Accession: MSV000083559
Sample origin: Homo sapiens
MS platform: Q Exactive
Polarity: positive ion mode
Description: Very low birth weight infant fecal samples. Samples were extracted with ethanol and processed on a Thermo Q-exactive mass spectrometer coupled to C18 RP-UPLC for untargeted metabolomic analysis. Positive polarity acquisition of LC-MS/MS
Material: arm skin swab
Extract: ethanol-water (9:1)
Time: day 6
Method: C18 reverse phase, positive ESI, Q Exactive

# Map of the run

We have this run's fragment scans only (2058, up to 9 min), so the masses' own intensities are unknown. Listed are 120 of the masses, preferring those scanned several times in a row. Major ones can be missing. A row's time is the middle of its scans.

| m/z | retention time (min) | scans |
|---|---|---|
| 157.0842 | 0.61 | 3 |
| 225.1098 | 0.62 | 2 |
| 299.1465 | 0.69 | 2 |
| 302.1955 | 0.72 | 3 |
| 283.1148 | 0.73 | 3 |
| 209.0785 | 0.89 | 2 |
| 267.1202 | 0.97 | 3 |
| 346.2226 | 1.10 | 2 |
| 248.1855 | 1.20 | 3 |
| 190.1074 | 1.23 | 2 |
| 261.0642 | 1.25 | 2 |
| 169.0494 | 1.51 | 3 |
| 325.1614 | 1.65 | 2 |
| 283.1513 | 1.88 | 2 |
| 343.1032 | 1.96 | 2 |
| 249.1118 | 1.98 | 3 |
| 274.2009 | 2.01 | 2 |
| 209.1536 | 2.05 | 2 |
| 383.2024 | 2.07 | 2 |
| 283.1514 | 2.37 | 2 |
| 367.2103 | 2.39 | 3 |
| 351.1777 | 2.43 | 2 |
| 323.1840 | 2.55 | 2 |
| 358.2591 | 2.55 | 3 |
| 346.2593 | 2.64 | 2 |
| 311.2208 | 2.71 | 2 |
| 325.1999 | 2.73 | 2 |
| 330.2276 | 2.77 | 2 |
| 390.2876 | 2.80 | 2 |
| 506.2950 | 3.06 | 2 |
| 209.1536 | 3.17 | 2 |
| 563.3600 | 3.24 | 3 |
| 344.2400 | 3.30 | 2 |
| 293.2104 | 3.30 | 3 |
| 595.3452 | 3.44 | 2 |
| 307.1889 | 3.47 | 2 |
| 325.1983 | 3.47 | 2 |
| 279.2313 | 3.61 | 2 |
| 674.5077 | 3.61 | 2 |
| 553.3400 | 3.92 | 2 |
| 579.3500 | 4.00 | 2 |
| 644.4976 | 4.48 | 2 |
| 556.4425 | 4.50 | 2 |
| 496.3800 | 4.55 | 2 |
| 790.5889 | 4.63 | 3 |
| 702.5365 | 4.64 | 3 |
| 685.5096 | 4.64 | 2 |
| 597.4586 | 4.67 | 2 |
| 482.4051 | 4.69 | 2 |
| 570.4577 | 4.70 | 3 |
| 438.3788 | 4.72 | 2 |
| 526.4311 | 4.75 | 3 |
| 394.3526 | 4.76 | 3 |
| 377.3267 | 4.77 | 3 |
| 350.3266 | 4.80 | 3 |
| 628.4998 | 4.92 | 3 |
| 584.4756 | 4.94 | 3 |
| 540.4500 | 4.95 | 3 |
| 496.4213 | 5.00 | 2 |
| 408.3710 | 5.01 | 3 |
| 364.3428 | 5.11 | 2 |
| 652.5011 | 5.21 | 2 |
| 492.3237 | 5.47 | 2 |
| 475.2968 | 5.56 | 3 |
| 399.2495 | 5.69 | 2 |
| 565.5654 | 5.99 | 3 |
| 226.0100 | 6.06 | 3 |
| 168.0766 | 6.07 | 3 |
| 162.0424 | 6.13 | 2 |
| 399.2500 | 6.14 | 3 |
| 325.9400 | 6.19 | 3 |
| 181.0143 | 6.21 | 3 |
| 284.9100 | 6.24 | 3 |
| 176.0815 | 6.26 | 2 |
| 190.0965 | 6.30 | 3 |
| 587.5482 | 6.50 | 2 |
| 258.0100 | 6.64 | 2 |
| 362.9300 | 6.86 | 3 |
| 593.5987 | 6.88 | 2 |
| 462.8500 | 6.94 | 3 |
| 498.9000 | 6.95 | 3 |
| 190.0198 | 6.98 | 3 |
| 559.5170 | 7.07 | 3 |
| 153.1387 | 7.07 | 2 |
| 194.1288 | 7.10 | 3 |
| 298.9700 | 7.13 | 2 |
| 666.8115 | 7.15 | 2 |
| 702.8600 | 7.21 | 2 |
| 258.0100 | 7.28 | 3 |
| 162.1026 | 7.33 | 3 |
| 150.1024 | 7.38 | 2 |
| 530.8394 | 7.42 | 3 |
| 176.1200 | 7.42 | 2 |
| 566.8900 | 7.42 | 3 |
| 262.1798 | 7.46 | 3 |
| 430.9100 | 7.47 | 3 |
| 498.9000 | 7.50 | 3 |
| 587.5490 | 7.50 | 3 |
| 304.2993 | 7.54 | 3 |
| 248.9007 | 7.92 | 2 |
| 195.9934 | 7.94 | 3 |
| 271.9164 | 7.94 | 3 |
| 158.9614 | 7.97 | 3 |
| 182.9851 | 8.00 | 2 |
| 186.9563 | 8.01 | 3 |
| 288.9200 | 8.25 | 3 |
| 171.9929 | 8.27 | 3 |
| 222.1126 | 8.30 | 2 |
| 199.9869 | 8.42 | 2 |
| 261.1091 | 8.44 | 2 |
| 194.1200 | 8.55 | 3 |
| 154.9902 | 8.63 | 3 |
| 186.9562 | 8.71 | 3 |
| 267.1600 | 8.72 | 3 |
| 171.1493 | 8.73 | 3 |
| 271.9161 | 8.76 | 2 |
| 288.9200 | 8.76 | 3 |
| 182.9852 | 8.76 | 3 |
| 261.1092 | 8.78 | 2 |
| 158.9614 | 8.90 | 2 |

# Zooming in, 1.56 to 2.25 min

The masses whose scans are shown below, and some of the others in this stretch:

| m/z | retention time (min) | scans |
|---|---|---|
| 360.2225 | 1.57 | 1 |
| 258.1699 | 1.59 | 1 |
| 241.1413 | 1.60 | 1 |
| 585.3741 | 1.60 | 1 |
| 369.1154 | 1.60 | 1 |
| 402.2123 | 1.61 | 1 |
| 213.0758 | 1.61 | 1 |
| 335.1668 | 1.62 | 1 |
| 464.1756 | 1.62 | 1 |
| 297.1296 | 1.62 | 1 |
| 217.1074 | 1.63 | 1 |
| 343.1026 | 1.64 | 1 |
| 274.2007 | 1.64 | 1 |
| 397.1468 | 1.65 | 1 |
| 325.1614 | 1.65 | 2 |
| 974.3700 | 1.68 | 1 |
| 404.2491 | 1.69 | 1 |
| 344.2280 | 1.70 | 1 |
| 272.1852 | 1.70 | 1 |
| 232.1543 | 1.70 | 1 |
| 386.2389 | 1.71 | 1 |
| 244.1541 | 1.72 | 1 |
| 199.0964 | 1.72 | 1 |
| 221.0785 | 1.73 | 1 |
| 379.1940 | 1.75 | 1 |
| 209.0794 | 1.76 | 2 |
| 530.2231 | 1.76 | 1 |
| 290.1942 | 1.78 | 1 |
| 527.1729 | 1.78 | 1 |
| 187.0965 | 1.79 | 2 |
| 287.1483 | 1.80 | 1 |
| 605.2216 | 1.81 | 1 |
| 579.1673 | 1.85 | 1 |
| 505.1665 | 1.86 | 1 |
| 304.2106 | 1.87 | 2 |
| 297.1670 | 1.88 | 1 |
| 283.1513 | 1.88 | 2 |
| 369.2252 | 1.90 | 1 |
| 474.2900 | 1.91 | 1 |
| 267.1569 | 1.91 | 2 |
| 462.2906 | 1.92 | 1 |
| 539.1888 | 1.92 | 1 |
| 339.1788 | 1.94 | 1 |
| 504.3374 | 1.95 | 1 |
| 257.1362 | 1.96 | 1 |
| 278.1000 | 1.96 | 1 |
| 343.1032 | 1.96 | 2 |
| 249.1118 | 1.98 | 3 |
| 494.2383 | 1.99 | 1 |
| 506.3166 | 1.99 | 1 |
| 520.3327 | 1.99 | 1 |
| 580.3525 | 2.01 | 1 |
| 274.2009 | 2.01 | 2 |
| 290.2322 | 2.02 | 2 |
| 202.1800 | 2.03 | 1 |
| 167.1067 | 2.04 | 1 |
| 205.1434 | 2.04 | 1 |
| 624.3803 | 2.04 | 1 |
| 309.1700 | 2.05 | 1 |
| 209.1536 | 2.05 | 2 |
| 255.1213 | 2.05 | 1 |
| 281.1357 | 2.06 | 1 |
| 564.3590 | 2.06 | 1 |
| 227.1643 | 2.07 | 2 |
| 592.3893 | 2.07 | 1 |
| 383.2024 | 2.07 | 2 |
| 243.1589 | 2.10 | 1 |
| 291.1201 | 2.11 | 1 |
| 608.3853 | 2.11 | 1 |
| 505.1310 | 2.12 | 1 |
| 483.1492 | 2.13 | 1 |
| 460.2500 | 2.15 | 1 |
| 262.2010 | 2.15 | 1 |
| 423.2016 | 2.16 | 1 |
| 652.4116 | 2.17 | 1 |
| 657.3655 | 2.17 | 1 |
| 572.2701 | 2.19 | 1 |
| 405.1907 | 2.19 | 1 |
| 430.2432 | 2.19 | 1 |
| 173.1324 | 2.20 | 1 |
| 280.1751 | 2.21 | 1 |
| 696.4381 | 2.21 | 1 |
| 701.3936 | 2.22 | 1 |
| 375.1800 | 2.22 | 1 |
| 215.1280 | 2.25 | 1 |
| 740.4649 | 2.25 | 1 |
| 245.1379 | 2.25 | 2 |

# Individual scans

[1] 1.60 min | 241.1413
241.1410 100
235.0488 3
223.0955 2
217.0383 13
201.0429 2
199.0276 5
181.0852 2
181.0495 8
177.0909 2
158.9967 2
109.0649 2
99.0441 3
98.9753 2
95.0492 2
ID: Best ion formula, uncertain: C11H22NaO4+. This ion alone may not settle the call.

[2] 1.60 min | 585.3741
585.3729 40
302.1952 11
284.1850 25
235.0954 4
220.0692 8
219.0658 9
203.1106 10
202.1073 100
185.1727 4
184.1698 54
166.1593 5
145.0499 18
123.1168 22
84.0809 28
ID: Best ion formula, uncertain: C30H53N2O9+. This scan alone may not settle the call. Confidence 0.77.
Peaks:
- 84.0809 C5H10N+
- 123.1168 C9H15+
- 145.0499 C6H9O4+
- 166.1593 C11H20N+
- 184.1698 C11H22NO+
- 202.1073 C9H16NO4+
- 219.0658 C12H11O4+
- 284.1850 C15H26NO4+
- 302.1952 C15H28NO5+
- 585.3729 C30H53N2O9+ precursor

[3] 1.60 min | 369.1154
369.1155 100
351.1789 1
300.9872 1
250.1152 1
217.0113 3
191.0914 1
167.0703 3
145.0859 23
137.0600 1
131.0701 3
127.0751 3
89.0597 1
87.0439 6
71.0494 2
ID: Likely formula C15H22O9 ([M+Na]+, ion C15H22NaO9+). This scan alone may not settle the call. Confidence 0.72.
Peaks:
- 71.0494 C4H7O+
- 87.0439 C4H7O2+
- 89.0597 C4H9O2+
- 127.0751 C7H11O2+
- 131.0701 C6H11O3+
- 137.0600 C8H9O2+
- 145.0859 C7H13O3+
- 167.0703 C9H11O3+
- 191.0914 C8H15O5+
- 369.1155 C15H22NaO9+ precursor

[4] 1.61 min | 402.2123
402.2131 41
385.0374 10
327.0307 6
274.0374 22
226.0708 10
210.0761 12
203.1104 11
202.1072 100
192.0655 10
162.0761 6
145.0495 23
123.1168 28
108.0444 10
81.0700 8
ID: Likely formula C19H31NO8 ([M+H]+, ion C19H32NO8+). This scan alone may not settle the call. Confidence 0.82.
Possible structures for C19H31NO8 [M+H]+ (probability):
- CC1(C)CC(OC(=O)CCC(=O)O)CC(C)(C)N1CCOC(=O)CCC(=O)O (in silico): 17%
- not listed: 83%
Peaks:
- 81.0700 C6H9+
- 108.0444 C6H6NO+
- 123.1168 C9H15+
- 145.0495 C6H9O4+
- 162.0761 C6H12NO4+
- 192.0655 C10H10NO3+
- 202.1072 C9H16NO4+
- 210.0761 C10H12NO4+
- 226.0708 C10H12NO5+
- 402.2131 C19H32NO8+ precursor

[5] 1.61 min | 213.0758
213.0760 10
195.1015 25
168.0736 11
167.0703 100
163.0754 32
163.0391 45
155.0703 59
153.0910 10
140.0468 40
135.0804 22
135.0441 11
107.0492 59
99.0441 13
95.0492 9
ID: Tentatively Danielone, COc1cc(C(=O)CO)cc(OC)c1O (C10H12O5, [M+H]+). Confidence 0.67.
Possible structures for C10H12O5 [M+H]+ (probability):
- Danielone, COc1cc(C(=O)CO)cc(OC)c1O: 67%
- not listed: 33%
Peaks:
- 95.0492 C6H7O+
- 99.0441 C5H7O2+
- 107.0492 C7H7O+
- 135.0441 C8H7O2+ (loss of C2H6O3)
- 135.0804 C9H11O+ (loss of CH2O4)
- 140.0468 C7H8O3+•
- 155.0703 C8H11O3+ (loss of C2H2O2)
- 163.0391 C9H7O3+
- 167.0703 C9H11O3+ (loss of CH2O2)
- 213.0760 C10H13O5+ precursor

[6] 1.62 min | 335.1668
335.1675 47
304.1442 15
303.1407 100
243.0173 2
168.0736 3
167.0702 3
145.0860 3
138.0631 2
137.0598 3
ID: Best ion formula, uncertain: C13H28NaO8+. Confidence 0.51.
Peaks:
- 303.1407 C12H24NaO7+ (loss of CH4O)
- 335.1675 C13H28NaO8+ precursor

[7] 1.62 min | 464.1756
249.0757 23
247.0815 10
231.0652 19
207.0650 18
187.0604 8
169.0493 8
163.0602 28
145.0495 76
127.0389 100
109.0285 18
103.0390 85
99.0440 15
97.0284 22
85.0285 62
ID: [M+NH4]+ of C19H26O12; a weak lead is COc1cc(OC2OC(COC(=O)CC(C)(O)CC(=O)O)C(O)C(O)C2O)ccc1O or something close to it. Confidence 0.51.
Possible structures for C19H26O12 [M+NH4]+ (probability):
- COc1cc(OC2OC(COC(=O)CC(C)(O)CC(=O)O)C(O)C(O)C2O)ccc1O: 28%
- not listed: 72%
Peaks:
- 85.0285 C4H5O2+
- 97.0284 C5H5O2+
- 99.0440 C5H7O2+
- 103.0390 C4H7O3+
- 109.0285 C6H5O2+
- 127.0389 C6H7O3+
- 145.0495 C6H9O4+
- 163.0602 C6H11O5+
- 169.0493 C8H9O4+
- 187.0604 C8H11O5+
- 207.0650 C11H11O4+
- 231.0652 C13H11O4+
- 247.0815 C10H15O7+
- 249.0757 C13H13O5+

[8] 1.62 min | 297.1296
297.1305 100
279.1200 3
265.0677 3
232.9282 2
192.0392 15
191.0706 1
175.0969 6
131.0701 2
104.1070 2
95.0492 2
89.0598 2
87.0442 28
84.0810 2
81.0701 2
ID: Best ion formula, uncertain: C13H22NaO6+. This scan alone may not settle the call. Confidence 0.77.
Peaks:
- 81.0701 C6H9+
- 87.0442 C4H7O2+
- 89.0598 C4H9O2+
- 95.0492 C6H7O+
- 131.0701 C6H11O3+
- 175.0969 C8H15O4+
- 279.1200 C13H20NaO5+ (loss of H2O)
- 297.1305 C13H22NaO6+ precursor

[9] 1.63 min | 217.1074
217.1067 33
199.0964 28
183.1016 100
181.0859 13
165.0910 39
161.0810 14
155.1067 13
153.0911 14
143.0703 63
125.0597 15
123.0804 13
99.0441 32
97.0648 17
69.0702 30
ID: The ion is C10H17O5+. Confidence 0.97.
Peaks:
- 69.0702 C5H9+
- 97.0648 C6H9O+
- 99.0441 C5H7O2+
- 123.0804 C8H11O+ (loss of C2H6O4)
- 125.0597 C7H9O2+ (loss of C3H8O3)
- 143.0703 C7H11O3+ (loss of C3H6O2)
- 153.0911 C9H13O2+ (loss of CH2O2 + H2O)
- 155.1067 C9H15O2+ (loss of CH2O3)
- 161.0810 C7H13O4+ (loss of C3H4O)
- 181.0859 C10H13O3+ (loss of 2 H2O)
- 199.0964 C10H15O4+ (loss of H2O)
- 217.1067 C10H17O5+ precursor

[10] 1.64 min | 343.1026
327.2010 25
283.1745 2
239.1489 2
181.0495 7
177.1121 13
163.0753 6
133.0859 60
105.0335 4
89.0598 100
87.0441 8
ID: [M+H-H2O]+ of C15H20O10; a weak lead is COc1cc(C(=O)OCC2OC(O)C(O)C(O)C2O)cc(OC)c1O or something close to it. This scan alone may not settle the call. Confidence 0.50.
Possible structures for C15H20O10 [M+H-H2O]+ (probability):
- COc1cc(C(=O)OCC2OC(O)C(O)C(O)C2O)cc(OC)c1O: 31%
- Benzoic acid + 1O, 2MeO, O-Hex, COc1cc(C(=O)OC2OC(CO)C(O)C(O)C2O)cc(OC)c1O: 5%
- not listed: 64%
Peaks:
- 87.0441 C4H7O2+
- 89.0598 C4H9O2+
- 105.0335 C7H5O+
- 133.0859 C6H13O3+
- 163.0753 C10H11O2+
- 181.0495 C9H9O4+

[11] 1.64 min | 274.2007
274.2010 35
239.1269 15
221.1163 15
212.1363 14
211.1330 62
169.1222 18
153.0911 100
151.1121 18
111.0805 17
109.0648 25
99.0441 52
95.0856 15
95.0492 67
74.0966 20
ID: Best ion formula, uncertain: C14H28NO4+. Confidence 0.69.
Peaks:
- 95.0492 C6H7O+
- 95.0856 C7H11+
- 99.0441 C5H7O2+
- 109.0648 C7H9O+
- 111.0805 C7H11O+
- 169.1222 C10H17O2+
- 211.1330 C12H19O3+
- 274.2010 C14H28NO4+ precursor

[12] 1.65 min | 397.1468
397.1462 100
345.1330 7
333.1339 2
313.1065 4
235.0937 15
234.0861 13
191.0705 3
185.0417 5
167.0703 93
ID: [M+Na]+ of C17H26O9; a weak lead is Dihydrosyringin, COc1cc(CCCO)cc(OC)c1OC1OC(CO)C(O)C(O)C1O or something close to it. Confidence 0.51.
Possible structures for C17H26O9 [M+Na]+ (probability):
- Dihydrosyringin, COc1cc(CCCO)cc(OC)c1OC1OC(CO)C(O)C(O)C1O: 41%
- not listed: 59%
Peaks:
- 167.0703 C9H11O3+
- 185.0417 C6H10NaO5+
- 234.0861 C11H15NaO4+•
- 235.0937 C11H16NaO4+
- 397.1462 C17H26NaO9+ precursor

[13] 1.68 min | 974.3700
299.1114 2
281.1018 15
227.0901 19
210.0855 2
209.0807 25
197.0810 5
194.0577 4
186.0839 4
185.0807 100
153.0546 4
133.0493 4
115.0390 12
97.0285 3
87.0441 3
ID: Best ion formula, uncertain: C40H64NO26+. Confidence 0.67.
Peaks:
- 115.0390 C5H7O3+
- 153.0546 C8H9O3+
- 185.0807 C9H13O4+
- 197.0810 C10H13O4+
- 209.0807 C11H13O4+
- 227.0901 C11H15O5+
- 281.1018 C14H17O6+

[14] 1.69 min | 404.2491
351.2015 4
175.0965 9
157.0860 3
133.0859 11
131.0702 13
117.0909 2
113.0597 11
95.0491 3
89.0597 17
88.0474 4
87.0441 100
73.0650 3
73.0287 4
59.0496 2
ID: Best ion formula, uncertain: C16H38NO10+. This ion alone may not settle the call. Confidence 0.90.
Peaks:
- 87.0441 C4H7O2+
- 89.0597 C4H9O2+
- 113.0597 C6H9O2+
- 131.0702 C6H11O3+
- 133.0859 C6H13O3+
- 175.0965 C8H15O4+

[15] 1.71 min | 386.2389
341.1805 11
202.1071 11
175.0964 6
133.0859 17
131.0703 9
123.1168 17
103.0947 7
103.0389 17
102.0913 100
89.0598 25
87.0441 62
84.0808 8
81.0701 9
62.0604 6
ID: The ion is C16H36NO9+. This scan alone may not settle the call. Confidence 0.97.
Peaks:
- 81.0701 C6H9+
- 87.0441 C4H7O2+
- 89.0598 C4H9O2+
- 103.0389 C4H7O3+
- 123.1168 C9H15+
- 131.0703 C6H11O3+
- 133.0859 C6H13O3+
- 175.0964 C8H15O4+
- 202.1071 C9H16NO4+
- 341.1805 C14H29O9+ (loss of C2H7N)

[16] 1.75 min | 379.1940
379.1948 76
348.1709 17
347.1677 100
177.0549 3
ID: Best ion formula, uncertain: C22H24FN4O+. Confidence 0.56.
Peaks:
- 347.1677 C21H20FN4+ (loss of CH4O)
- 379.1948 C22H24FN4O+ precursor

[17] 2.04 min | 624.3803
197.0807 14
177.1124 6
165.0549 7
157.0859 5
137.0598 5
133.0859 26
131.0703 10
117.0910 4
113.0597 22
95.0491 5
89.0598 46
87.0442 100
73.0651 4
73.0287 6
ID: By mass alone: 89.0598 C4H9O2+, 87.0442 C4H7O2+, 73.0287 C3H5O2+. No formula scored well. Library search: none.

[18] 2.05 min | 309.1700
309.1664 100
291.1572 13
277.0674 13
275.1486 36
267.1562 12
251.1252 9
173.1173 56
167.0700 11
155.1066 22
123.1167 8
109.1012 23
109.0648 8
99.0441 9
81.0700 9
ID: By mass alone: 123.1167 C9H15+, 109.1012 C8H13+, 81.0700 C6H9+. No formula scored well. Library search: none.

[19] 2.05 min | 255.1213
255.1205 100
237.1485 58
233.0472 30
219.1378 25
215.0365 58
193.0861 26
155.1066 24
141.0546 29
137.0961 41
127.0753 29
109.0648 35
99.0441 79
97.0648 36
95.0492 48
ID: Best ion formula, uncertain: C11H20NaO5+. This ion alone may not settle the call. Confidence 0.68.
Peaks:
- 95.0492 C6H7O+
- 97.0648 C6H9O+
- 99.0441 C5H7O2+
- 109.0648 C7H9O+
- 127.0753 C7H11O2+
- 137.0961 C9H13O+
- 141.0546 C7H9O3+
- 155.1066 C9H15O2+
- 255.1205 C11H20NaO5+ precursor

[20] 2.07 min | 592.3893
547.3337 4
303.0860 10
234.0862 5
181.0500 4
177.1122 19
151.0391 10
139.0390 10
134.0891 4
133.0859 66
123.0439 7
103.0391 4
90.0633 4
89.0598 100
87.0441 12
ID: Likely formula C26H54O13 ([M+NH4]+, ion C26H58NO13+). Confidence 0.74. Likely class: Organooxygen compounds.
Peaks:
- 87.0441 C4H7O2+
- 89.0598 C4H9O2+
- 123.0439 C7H7O2+
- 133.0859 C6H13O3+
- 139.0390 C7H7O3+
- 151.0391 C8H7O3+
- 177.1122 C8H17O4+

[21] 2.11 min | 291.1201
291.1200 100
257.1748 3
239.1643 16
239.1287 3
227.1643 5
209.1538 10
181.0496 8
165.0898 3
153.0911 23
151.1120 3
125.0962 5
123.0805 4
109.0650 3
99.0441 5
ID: Likely formula C14H20O5 ([M+Na]+, ion C14H20NaO5+). Confidence 0.75.
Peaks:
- 99.0441 C5H7O2+
- 109.0650 C7H9O+
- 123.0805 C8H11O+
- 125.0962 C8H13O+
- 151.1120 C10H15O+
- 153.0911 C9H13O2+
- 181.0496 C9H9O4+
- 239.1287 C13H19O4+ (loss of CHNaO)
- 291.1200 C14H20NaO5+ precursor

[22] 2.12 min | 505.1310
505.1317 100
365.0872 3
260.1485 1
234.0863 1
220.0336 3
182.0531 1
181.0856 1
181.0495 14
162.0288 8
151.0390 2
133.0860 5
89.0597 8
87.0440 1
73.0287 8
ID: [M+Na]+ of C22H26O12; a weak lead is 4-Hydroxy-2-methoxyphenol 1-O-(6-O-syringoyl)glucoside, COc1cc(O)ccc1OC1OC(COC(=O)c2cc(OC)c(O)c(OC)c2)C(O)C(O)C1O or something close to it. Confidence 0.52. Likely class: Tannins.
Possible structures for C22H26O12 [M+Na]+ (probability):
- 4-Hydroxy-2-methoxyphenol 1-O-(6-O-syringoyl)glucoside, COc1cc(O)ccc1OC1OC(COC(=O)c2cc(OC)c(O)c(OC)c2)C(O)C(O)C1O: 18%
- COc1cc(OC2OC(COC(=O)c3cc(OC)c(O)c(OC)c3)C(O)C(O)C2O)ccc1O: 12%
- not listed: 70%
Peaks:
- 73.0287 C3H5O2+
- 87.0440 C4H7O2+
- 89.0597 C4H9O2+
- 133.0860 C6H13O3+
- 151.0390 C8H7O3+
- 162.0288 C7H7NaO3+•
- 181.0495 C9H9O4+
- 181.0856 C10H13O3+
- 220.0336 C9H9NaO5+•
- 365.0872 C17H17O9+
- 505.1317 C22H26NaO12+ precursor

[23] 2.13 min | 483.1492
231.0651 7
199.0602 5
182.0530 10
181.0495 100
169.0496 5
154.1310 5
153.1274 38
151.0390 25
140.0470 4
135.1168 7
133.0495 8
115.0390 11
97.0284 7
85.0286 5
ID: Comes out with scan 22, and together they fit one molecule, C22H26O12, as [M+Na]+ there and [M+H]+ here. That would make the ion C22H27O12+.
Possible structures for C22H26O12 [M+H]+ (probability):
- COc1cc(OC2OC(COC(=O)c3cc(OC)c(O)c(OC)c3)C(O)C(O)C2O)ccc1O: 13%
- 4-Hydroxy-2-methoxyphenol 1-O-(6-O-syringoyl)glucoside, COc1cc(O)ccc1OC1OC(COC(=O)c2cc(OC)c(O)c(OC)c2)C(O)C(O)C1O: 7%
- not listed: 80%
Peaks:
- 85.0286 C4H5O2+
- 97.0284 C5H5O2+
- 115.0390 C5H7O3+
- 133.0495 C5H9O4+
- 135.1168 C10H15+
- 151.0390 C8H7O3+
- 153.1274 C10H17O+
- 169.0496 C8H9O4+
- 181.0495 C9H9O4+
- 199.0602 C9H11O5+
- 231.0651 C13H11O4+

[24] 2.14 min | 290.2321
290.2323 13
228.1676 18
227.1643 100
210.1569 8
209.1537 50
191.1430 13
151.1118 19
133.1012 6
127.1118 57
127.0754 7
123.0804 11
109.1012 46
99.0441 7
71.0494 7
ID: Likely formula C15H28O4 ([M+NH4]+, ion C15H32NO4+). Confidence 0.86.
Peaks:
- 71.0494 C4H7O+
- 99.0441 C5H7O2+
- 109.1012 C8H13+
- 123.0804 C8H11O+
- 127.0754 C7H11O2+
- 127.1118 C8H15O+
- 133.1012 C10H13+
- 151.1118 C10H15O+
- 191.1430 C13H19O+
- 209.1537 C13H21O2+
- 227.1643 C13H23O3+
- 290.2323 C15H32NO4+ precursor

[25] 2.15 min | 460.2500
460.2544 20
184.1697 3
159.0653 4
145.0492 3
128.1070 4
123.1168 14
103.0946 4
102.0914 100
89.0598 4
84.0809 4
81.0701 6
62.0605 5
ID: By mass alone: 123.1168 C9H15+, 81.0701 C6H9+. Ranked ion formulas (unconfirmed): C26H38NO4S+ 0.16. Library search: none.

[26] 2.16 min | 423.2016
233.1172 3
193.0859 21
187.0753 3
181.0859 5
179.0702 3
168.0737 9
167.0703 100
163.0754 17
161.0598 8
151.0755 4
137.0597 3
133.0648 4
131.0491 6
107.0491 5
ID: Tentatively 5,5'-Dimethoxysecoisolariciresinol, COc1cc(CC(CO)C(CO)Cc2cc(OC)c(O)c(OC)c2)cc(OC)c1O (C22H30O8, [M+H]+). Confidence 0.56. Likely class: Dibenzylbutane lignans.
Possible structures for C22H30O8 [M+H]+ (probability):
- 5,5'-Dimethoxysecoisolariciresinol, COc1cc(CC(CO)C(CO)Cc2cc(OC)c(O)c(OC)c2)cc(OC)c1O: 56%
- COc1cc(CC(O)C(O)CC(O)CCc2cc(OC)c(O)c(OC)c2)ccc1O: 4%
- not listed: 40%
Peaks:
- 107.0491 C7H7O+
- 131.0491 C9H7O+
- 133.0648 C9H9O+
- 161.0598 C10H9O2+
- 163.0754 C10H11O2+
- 167.0703 C9H11O3+
- 181.0859 C10H13O3+
- 193.0859 C11H13O3+

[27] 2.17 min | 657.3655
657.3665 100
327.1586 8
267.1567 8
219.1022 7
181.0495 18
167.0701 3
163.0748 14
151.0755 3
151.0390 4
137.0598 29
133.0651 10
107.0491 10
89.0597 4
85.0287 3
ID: Likely HO-PEG14-OH, OCCOCCOCCOCCOCCOCCOCCOCCOCCOCCOCCOCCOCCOCCO (C28H58O15, [M+Na]+). This scan alone may not settle the call. Confidence 0.72.
Possible structures for C28H58O15 [M+Na]+ (probability):
- HO-PEG14-OH, OCCOCCOCCOCCOCCOCCOCCOCCOCCOCCOCCOCCOCCOCCO: 72%
- not listed: 28%
Peaks:
- 85.0287 C4H5O2+
- 89.0597 C4H9O2+ (*CCOCCO)
- 107.0491 C7H7O+
- 133.0651 C9H9O+
- 137.0598 C8H9O2+
- 151.0390 C8H7O3+
- 151.0755 C9H11O2+
- 163.0748 C10H11O2+
- 167.0701 C9H11O3+
- 181.0495 C9H9O4+
- 219.1022 C13H15O3+
- 657.3665 C28H58NaO15+ precursor

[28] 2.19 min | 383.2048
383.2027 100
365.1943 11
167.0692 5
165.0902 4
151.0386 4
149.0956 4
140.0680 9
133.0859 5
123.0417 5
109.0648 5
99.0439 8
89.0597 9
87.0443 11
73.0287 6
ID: Likely formula C18H32O7 ([M+Na]+, ion C18H32NaO7+). This scan alone may not settle the call. Confidence 0.73.
Peaks:
- 73.0287 C3H5O2+
- 87.0443 C4H7O2+
- 89.0597 C4H9O2+
- 99.0439 C5H7O2+
- 109.0648 C7H9O+
- 123.0417 C5H8NaO2+
- 133.0859 C6H13O3+
- 149.0956 C10H13O+
- 151.0386 C8H7O3+
- 165.0902 C10H13O2+
- 365.1943 C18H30NaO6+ (loss of H2O)
- 383.2027 C18H32NaO7+ precursor

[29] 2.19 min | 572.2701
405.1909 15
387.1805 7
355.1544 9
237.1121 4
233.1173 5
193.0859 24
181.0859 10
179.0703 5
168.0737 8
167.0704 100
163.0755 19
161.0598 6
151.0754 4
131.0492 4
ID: [M+NH4]+ of C27H38O12; a weak lead is Ssioriside, COc1cc(CC(CO)C(COC2OCC(O)C(O)C2O)Cc2cc(OC)c(O)c(OC)c2)cc(OC)c1O or something close to it. Confidence 0.69. Likely class: Lignan glycosides.
Peaks:
- 151.0754 C9H11O2+
- 161.0598 C10H9O2+
- 163.0755 C10H11O2+
- 167.0704 C9H11O3+
- 179.0703 C10H11O3+
- 181.0859 C10H13O3+
- 193.0859 C11H13O3+
- 233.1173 C14H17O3+
- 237.1121 C13H17O4+
- 405.1909 C22H29O7+

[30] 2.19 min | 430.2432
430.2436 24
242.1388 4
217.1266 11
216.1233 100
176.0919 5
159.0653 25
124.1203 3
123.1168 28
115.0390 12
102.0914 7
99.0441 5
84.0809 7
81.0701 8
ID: Likely COC(=O)CCC(=O)OCCN1C(C)(C)CC(OC(=O)CCC(=O)OC)CC1(C)C (C21H35NO8, [M+H]+). Confidence 0.78. Likely class: Carboxylic acids and derivatives.
Possible structures for C21H35NO8 [M+H]+ (probability):
- COC(=O)CCC(=O)OCCN1C(C)(C)CC(OC(=O)CCC(=O)OC)CC1(C)C: 78%
- not listed: 22%
Peaks:
- 81.0701 C6H9+
- 84.0809 C5H10N+ tetrahydropyridinium (piperidine type)
- 99.0441 C5H7O2+
- 102.0914 C5H12NO+
- 115.0390 C5H7O3+ (*C(=O)CCC(=O)OC)
- 123.1168 C9H15+
- 159.0653 C7H11O4+ (*CCOC(=O)CCC(=O)OC)
- 176.0919 C7H14NO4+
- 216.1233 C10H18NO4+
- 430.2436 C21H36NO8+ precursor

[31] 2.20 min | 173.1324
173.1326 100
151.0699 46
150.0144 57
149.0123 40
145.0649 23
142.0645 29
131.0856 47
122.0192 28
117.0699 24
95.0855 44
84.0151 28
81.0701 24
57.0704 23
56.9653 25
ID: The ion is C13H17+. This scan alone may not settle the call.

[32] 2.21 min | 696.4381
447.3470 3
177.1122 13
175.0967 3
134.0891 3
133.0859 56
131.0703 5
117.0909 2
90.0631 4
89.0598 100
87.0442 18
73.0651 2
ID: Likely HO-PEG15-OH, OCCOCCOCCOCCOCCOCCOCCOCCOCCOCCOCCOCCOCCOCCOCCO (C30H62O16, [M+NH4]+). Confidence 0.89. Likely class: Organooxygen compounds.
Possible structures for C30H62O16 [M+NH4]+ (probability):
- HO-PEG15-OH, OCCOCCOCCOCCOCCOCCOCCOCCOCCOCCOCCOCCOCCOCCOCCO: 89%
- not listed: 11%
Peaks:
- 87.0442 C4H7O2+
- 89.0598 C4H9O2+ (*CCOCCO)
- 131.0703 C6H11O3+
- 133.0859 C6H13O3+ (*CCOCCOCCO)
- 177.1122 C8H17O4+ (*CCOCCOCCOCCO)

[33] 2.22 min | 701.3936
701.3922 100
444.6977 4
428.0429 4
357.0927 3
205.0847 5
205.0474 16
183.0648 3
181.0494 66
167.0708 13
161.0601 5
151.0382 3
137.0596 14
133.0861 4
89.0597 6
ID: Elutes with scan 32, and the two masses fit one molecule, C30H62O16, as [M+NH4]+ there and [M+Na]+ here. Likely HO-PEG15-OH, OCCOCCOCCOCCOCCOCCOCCOCCOCCOCCOCCOCCOCCOCCOCCO (C30H62O16, [M+Na]+). Confidence 0.83. Likely class: Organooxygen compounds. This ion alone may not settle the call.
Peaks:
- 89.0597 C4H9O2+ (*CCOCCO)
- 133.0861 C6H13O3+ (*CCOCCOCCO)
- 137.0596 C8H9O2+
- 151.0382 C8H7O3+
- 161.0601 C10H9O2+
- 167.0708 C9H11O3+
- 181.0494 C9H9O4+
- 183.0648 C9H11O4+
- 701.3922 C30H62NaO16+ precursor

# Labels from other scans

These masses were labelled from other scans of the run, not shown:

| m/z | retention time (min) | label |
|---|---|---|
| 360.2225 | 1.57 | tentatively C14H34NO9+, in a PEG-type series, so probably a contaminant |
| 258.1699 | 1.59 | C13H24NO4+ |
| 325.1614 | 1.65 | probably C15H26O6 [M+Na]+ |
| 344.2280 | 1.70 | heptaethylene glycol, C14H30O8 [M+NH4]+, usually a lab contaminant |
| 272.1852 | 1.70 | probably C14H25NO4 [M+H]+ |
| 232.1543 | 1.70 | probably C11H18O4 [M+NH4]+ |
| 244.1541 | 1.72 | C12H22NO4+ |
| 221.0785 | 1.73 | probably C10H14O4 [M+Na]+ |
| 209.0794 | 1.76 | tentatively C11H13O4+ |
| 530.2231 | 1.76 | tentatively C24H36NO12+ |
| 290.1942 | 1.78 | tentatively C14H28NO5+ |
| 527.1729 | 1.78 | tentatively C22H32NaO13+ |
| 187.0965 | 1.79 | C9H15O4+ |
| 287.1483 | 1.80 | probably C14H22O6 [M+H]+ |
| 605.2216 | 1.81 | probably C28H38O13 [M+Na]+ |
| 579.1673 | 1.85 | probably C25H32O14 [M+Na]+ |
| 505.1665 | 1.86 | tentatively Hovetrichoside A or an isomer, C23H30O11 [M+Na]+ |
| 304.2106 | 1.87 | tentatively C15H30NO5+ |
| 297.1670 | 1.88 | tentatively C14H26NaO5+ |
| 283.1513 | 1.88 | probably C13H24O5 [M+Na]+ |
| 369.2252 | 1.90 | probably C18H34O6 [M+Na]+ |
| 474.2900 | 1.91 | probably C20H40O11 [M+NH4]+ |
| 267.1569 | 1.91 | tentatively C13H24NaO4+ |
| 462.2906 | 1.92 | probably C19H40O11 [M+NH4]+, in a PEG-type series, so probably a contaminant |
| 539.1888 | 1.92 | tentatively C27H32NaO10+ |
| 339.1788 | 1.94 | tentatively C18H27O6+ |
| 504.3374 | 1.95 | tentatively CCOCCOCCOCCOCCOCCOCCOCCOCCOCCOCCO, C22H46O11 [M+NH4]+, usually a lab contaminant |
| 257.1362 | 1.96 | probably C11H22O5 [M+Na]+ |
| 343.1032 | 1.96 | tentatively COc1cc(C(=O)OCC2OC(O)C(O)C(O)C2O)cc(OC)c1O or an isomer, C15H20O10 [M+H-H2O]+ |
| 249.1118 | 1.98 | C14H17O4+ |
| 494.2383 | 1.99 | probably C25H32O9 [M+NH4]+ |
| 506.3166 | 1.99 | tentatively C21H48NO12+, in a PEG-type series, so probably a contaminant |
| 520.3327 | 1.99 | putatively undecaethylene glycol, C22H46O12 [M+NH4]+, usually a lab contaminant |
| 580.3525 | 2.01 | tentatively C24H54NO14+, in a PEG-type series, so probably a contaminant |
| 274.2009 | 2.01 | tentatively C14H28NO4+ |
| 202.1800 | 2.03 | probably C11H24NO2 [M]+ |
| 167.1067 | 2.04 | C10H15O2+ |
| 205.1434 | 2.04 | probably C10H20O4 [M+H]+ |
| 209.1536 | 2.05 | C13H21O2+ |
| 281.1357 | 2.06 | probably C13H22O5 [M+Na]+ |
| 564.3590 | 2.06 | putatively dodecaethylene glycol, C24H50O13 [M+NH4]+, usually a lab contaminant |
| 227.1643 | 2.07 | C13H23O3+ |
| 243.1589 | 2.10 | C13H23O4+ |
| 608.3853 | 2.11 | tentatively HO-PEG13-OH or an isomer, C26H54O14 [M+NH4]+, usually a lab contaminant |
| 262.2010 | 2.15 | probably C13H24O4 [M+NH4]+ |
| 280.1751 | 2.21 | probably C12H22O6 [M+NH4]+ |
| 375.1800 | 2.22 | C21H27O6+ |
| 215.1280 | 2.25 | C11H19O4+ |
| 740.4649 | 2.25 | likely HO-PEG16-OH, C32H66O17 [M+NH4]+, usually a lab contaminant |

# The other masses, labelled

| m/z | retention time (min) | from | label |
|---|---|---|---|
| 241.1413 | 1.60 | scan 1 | tentatively C11H22NaO4+ |
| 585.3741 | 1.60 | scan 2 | tentatively C30H53N2O9+ |
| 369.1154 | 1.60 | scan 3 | probably C15H22O9 [M+Na]+ |
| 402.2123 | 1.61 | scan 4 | probably C19H31NO8 [M+H]+ |
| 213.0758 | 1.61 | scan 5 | tentatively Danielone, C10H12O5 [M+H]+ |
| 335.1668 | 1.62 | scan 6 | tentatively C13H28NaO8+ |
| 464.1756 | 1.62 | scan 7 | tentatively COc1cc(OC2OC(COC(=O)CC(C)(O)CC(=O)O)C(O)C(O)C2O)ccc1O or an isomer, C19H26O12 [M+NH4]+ |
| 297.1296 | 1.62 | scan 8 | tentatively C13H22NaO6+ |
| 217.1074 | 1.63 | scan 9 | C10H17O5+ |
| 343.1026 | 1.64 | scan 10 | tentatively COc1cc(C(=O)OCC2OC(O)C(O)C(O)C2O)cc(OC)c1O or an isomer, C15H20O10 [M+H-H2O]+ |
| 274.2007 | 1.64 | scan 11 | tentatively C14H28NO4+ |
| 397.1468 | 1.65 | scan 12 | tentatively Dihydrosyringin or an isomer, C17H26O9 [M+Na]+ |
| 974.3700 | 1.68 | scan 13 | tentatively C40H64NO26+ |
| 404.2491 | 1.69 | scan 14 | tentatively C16H38NO10+, in a PEG-type series, so probably a contaminant |
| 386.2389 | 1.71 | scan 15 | probably C16H36NO9+ |
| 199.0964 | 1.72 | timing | probably [M+H]+ of the molecule that gives 221.0785 (C10H14O4) |
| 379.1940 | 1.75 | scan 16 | tentatively C22H24FN4O+ |
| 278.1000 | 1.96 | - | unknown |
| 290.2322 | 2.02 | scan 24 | probably C15H28O4 [M+NH4]+ |
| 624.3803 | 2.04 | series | likely an ethoxylated polymer, one of a series 44.026 Da apart in neutral mass |
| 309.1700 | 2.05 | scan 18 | unknown |
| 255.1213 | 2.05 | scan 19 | tentatively C11H20NaO5+ |
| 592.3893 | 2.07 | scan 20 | probably C26H54O13 [M+NH4]+, in a PEG-type series, so probably a contaminant |
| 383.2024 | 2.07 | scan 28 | probably C18H32O7 [M+Na]+ |
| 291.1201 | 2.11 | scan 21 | probably C14H20O5 [M+Na]+ |
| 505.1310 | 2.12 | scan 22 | tentatively 4-Hydroxy-2-methoxyphenol 1-O-(6-O-syringoyl)glucoside or an isomer, C22H26O12 [M+Na]+ |
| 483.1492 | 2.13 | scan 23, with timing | probably [M+H]+ of the molecule that gives 505.1310 (C22H26O12) |
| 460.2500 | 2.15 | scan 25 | unknown |
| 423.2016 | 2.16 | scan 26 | tentatively 5,5'-Dimethoxysecoisolariciresinol, C22H30O8 [M+H]+ |
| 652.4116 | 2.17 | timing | probably [M+NH4]+ of the molecule that gives 657.3655 (likely HO-PEG14-OH), usually a lab contaminant |
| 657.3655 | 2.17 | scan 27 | likely HO-PEG14-OH, C28H58O15 [M+Na]+, usually a lab contaminant |
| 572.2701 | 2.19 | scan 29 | tentatively Ssioriside or an isomer, C27H38O12 [M+NH4]+ |
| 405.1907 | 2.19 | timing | probably [M+H-H2O]+ of the molecule that gives 423.2016 (tentatively 5,5'-Dimethoxysecoisolariciresinol) |
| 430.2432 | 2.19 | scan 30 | likely COC(=O)CCC(=O)OCCN1C(C)(C)CC(OC(=O)CCC(=O)OC)CC1(C)C, C21H35NO8 [M+H]+, usually a lab contaminant |
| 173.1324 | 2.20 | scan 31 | probably C13H17+ |
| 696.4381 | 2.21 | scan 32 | likely HO-PEG15-OH, C30H62O16 [M+NH4]+, usually a lab contaminant |
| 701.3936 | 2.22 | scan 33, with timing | probably [M+Na]+ of the molecule that gives 696.4381 (likely HO-PEG15-OH), usually a lab contaminant |
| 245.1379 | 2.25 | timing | probably [M+H-H2O]+ of the molecule that gives 280.1751 (C12H22O6) |

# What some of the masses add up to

- At 1.73 min, 2 masses probably come from one molecule, C10H14O4: 221.0785 [M+Na]+ and 199.0964 [M+H]+.
- At 2.12 min, 2 masses probably come from one molecule, tentatively 4-Hydroxy-2-methoxyphenol 1-O-(6-O-syringoyl)glucoside or an isomer (C22H26O12): 505.1310 [M+Na]+ and 483.1492 [M+H]+.
- At 2.16 min, 2 masses probably come from one molecule, tentatively 5,5'-Dimethoxysecoisolariciresinol (C22H30O8): 423.2016 [M+H]+ and 405.1907 [M+H-H2O]+.
- At 2.17 min, 2 masses probably come from one molecule, likely HO-PEG14-OH (C28H58O15), usually a lab contaminant: 657.3655 [M+Na]+ and 652.4116 [M+NH4]+.
- At 2.21 min, 2 masses probably come from one molecule, C12H22O6: 280.1751 [M+NH4]+ and 245.1379 [M+H-H2O]+.
- At 2.21 min, 2 masses probably come from one molecule, likely HO-PEG15-OH (C30H62O16), usually a lab contaminant: 696.4381 [M+NH4]+ and 701.3936 [M+Na]+.